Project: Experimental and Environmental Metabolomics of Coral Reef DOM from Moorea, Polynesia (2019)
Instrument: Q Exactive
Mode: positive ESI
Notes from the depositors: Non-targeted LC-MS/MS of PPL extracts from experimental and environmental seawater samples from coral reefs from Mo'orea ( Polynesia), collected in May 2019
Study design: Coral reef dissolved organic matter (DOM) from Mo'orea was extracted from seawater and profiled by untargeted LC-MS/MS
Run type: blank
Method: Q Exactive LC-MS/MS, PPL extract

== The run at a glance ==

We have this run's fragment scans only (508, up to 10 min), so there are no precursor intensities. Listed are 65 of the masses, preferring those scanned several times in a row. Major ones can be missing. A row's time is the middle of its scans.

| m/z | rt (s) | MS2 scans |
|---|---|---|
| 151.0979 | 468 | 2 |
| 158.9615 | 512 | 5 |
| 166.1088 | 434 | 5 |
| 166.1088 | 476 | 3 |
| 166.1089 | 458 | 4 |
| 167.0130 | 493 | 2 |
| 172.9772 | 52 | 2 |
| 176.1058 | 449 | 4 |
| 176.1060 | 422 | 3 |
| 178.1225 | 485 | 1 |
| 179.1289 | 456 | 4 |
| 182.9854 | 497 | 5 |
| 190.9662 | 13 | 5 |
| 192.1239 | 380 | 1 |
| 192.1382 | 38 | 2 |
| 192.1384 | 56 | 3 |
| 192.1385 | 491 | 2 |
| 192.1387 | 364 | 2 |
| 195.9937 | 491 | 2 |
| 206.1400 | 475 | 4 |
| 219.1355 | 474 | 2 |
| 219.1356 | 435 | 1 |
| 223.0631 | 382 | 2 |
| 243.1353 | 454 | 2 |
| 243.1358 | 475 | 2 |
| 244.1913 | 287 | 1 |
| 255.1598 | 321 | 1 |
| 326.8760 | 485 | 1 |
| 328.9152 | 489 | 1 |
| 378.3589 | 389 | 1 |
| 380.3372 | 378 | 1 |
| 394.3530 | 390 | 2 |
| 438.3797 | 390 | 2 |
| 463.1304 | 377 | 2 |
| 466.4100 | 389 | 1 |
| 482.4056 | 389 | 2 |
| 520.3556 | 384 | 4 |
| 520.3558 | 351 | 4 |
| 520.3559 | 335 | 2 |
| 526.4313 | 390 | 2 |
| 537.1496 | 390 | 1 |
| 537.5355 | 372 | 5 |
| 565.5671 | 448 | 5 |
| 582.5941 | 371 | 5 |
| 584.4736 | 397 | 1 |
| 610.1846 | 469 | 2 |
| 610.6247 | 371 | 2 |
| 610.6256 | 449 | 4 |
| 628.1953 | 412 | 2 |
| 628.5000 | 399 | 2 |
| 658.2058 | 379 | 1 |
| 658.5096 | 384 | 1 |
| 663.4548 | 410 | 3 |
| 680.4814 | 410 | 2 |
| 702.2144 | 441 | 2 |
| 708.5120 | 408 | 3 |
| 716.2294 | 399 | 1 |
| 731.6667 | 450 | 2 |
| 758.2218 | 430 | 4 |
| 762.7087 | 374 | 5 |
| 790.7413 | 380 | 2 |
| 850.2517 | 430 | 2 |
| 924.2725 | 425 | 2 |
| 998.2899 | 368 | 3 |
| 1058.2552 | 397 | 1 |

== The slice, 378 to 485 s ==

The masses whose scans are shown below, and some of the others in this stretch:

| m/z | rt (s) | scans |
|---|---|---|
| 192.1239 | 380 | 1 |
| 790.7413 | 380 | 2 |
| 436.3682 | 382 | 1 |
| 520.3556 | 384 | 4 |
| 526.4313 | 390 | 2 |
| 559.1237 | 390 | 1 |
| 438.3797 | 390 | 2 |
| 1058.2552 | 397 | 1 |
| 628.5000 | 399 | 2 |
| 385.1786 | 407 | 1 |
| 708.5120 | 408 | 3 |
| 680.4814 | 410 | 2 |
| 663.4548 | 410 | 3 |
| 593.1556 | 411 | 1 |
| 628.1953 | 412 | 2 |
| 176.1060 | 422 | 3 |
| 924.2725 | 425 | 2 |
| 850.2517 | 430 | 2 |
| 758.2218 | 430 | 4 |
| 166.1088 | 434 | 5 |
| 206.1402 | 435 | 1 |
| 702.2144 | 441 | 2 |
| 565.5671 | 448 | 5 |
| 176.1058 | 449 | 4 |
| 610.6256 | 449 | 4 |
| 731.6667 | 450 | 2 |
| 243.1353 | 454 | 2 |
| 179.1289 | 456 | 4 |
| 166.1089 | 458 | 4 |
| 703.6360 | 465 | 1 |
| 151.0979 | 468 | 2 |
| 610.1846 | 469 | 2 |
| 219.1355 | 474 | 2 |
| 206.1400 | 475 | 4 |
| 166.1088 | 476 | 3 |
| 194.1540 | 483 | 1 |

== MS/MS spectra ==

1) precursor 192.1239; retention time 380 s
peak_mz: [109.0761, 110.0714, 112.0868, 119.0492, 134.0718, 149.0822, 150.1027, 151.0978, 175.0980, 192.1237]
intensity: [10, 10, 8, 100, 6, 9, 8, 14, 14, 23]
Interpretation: Ion formula probably C9H14N5+.

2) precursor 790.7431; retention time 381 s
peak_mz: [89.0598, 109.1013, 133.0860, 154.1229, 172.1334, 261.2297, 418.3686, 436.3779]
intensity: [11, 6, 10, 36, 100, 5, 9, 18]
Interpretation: Small ions: 109.1013 C8H13+, 89.0598 C4H9O2+. Formula: undetermined. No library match.

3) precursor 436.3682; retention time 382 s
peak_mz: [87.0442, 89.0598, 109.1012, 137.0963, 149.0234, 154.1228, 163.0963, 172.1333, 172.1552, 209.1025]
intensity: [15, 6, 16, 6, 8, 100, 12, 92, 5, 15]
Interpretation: Small ions: 109.1012 C8H13+, 89.0598 C4H9O2+, 87.0442 C4H7O2+. Formula: undetermined. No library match.

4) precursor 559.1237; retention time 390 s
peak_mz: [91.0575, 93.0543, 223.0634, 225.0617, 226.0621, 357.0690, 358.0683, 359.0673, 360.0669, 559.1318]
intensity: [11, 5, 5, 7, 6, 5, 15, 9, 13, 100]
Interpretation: Small ions: 93.0543 C3H9O3+. Formula: undetermined. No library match.

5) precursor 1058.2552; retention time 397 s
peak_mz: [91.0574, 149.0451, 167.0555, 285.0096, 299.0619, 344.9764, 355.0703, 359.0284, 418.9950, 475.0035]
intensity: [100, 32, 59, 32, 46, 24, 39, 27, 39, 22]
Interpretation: Likely siloxane background ion. (p = 0.95)

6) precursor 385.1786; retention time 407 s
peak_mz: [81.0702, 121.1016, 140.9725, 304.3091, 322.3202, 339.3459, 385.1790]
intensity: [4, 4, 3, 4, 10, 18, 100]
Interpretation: Small ions: 121.1016 C9H13+, 81.0702 C6H9+. Formula: undetermined. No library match.

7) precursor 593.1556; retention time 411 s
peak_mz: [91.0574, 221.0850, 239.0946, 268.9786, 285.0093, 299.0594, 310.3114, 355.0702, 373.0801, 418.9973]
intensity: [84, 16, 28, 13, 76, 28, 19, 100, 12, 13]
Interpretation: Likely siloxane background ion. (p = 0.95)

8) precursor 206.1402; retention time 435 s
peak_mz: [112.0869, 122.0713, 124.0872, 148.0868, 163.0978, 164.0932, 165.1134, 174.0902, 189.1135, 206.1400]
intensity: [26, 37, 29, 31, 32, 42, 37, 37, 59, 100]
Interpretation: Ion formula probably C10H16N5+. This scan alone may not settle the call. (p = 0.86).
Peak assignments: 112.0869 C5H10N3+ (C5H6N2 lost) | 122.0713 C6H8N3+ (C4H8N2 lost) | 124.0872 C6H10N3+ (C4H6N2 lost) | 148.0868 C8H10N3+ (C2H6N2 lost) | 163.0978 C8H11N4+ (C2H5N lost) | 164.0932 C7H10N5+ (C3H6 lost) | 165.1134 C8H13N4+ (C2H3N lost) | 174.0902 C9H10N4+• | 189.1135 C10H13N4+ (NH3 lost) | 206.1400 C10H16N5+ (precursor)

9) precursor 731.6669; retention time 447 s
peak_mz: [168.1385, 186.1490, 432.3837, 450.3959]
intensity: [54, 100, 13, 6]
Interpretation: Formula candidates: C46H87N2O4+ 0.32. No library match.

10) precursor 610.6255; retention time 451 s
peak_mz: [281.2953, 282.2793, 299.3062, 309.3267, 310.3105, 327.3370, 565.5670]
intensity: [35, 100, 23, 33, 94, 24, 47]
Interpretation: Neutral losses: C2H7N to 565.5670. Formula candidates: C38H80N3O2+ 0.62. The first would be C38H79N3O2 as [M+H]+. If C38H80N3O2+: fragments: 565.5670 C36H73N2O2+, 327.3370 C20H43N2O+, 310.3105 C20H40NO+, 309.3267 C20H41N2+, 299.3062 C18H39N2O+, 282.2793 C18H36NO+, 281.2953 C18H37N2+. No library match.

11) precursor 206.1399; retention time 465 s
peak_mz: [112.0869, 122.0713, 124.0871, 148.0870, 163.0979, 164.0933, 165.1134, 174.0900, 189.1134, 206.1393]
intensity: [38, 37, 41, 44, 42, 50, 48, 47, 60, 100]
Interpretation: Composition C10H16N5+; not identified further. This scan alone may not settle the call. (p = 0.92).
Peak assignments: 112.0869 C5H10N3+ (C5H6N2 lost) | 122.0713 C6H8N3+ (C4H8N2 lost) | 124.0871 C6H10N3+ (C4H6N2 lost) | 148.0870 C8H10N3+ (C2H6N2 lost) | 163.0979 C8H11N4+ (C2H5N lost) | 164.0933 C7H10N5+ (C3H6 lost) | 165.1134 C8H13N4+ (C2H3N lost) | 174.0900 C9H10N4+• | 189.1134 C10H13N4+ (NH3 lost) | 206.1393 C10H16N5+ (precursor)

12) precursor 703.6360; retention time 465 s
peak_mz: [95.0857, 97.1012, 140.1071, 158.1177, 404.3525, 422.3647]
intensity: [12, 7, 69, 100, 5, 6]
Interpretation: Ion formula probably C42H84N2NaO4+. Another ion of the same compound would help confirm this. (p = 0.63).
Peak assignments: 95.0857 C7H11+ | 97.1012 C7H13+ | 140.1071 C8H14NO+ | 158.1177 C8H16NO2+ | 404.3525 C24H47NNaO2+ | 422.3647 C26H48NO3+

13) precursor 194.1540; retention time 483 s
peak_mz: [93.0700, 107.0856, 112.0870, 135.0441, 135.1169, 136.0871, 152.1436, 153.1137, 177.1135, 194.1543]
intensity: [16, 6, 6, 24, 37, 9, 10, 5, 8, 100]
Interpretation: Ion C12H20NO+, likely [M+H]+ of C12H19NO; structure open. (p = 0.71).
Peak assignments: 93.0700 C7H9+ | 107.0856 C8H11+ (C4H9NO lost) | 135.1169 C10H15+ (C2H5NO lost) | 152.1436 C10H18N+ (C2H2O lost) | 194.1543 C12H20NO+ (precursor)

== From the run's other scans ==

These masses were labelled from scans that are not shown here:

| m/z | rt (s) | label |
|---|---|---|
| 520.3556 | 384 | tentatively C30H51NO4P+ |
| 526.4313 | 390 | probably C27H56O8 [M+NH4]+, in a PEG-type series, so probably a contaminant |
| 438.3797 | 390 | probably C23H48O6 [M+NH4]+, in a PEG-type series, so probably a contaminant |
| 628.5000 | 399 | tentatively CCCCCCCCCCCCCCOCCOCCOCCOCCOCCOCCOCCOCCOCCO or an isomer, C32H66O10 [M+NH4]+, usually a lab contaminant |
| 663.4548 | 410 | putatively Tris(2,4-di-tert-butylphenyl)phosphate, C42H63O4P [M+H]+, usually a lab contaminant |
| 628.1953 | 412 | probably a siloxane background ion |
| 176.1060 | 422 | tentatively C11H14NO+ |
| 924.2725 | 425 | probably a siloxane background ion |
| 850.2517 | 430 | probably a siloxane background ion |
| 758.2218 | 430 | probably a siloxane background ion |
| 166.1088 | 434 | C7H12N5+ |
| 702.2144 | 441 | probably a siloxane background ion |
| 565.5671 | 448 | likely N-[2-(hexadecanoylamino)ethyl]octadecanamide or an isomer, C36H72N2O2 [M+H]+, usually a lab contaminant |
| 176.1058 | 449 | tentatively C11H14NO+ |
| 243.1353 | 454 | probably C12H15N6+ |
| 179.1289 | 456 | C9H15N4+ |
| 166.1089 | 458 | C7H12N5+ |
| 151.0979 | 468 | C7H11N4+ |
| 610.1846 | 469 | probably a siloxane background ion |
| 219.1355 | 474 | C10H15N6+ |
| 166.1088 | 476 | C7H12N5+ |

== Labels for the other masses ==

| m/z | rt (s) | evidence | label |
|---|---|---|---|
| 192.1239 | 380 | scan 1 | tentatively C9H14N5+ |
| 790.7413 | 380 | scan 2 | unlabelled |
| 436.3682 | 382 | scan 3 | unlabelled |
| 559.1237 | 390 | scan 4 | unlabelled |
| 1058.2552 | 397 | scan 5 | probably a siloxane background ion |
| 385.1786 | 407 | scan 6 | unlabelled |
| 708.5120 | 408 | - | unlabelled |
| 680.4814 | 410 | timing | probably [M+NH4]+ of the molecule that gives 663.4548 (putatively Tris(2,4-di-tert-butylphenyl)phosphate), usually a lab contaminant |
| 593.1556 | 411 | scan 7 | probably a siloxane background ion |
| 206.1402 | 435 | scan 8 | tentatively C10H16N5+ |
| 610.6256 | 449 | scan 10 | unlabelled |
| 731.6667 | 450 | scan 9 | unlabelled |
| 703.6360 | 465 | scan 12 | tentatively C42H84N2NaO4+ |
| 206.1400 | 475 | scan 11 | probably C10H16N5+ |
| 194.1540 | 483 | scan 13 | probably C12H19NO [M+H]+ |

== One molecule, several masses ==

- At 410 s, 2 masses probably come from one molecule, putatively Tris(2,4-di-tert-butylphenyl)phosphate (C42H63O4P), usually a lab contaminant: 663.4548 [M+H]+ and 680.4814 [M+NH4]+.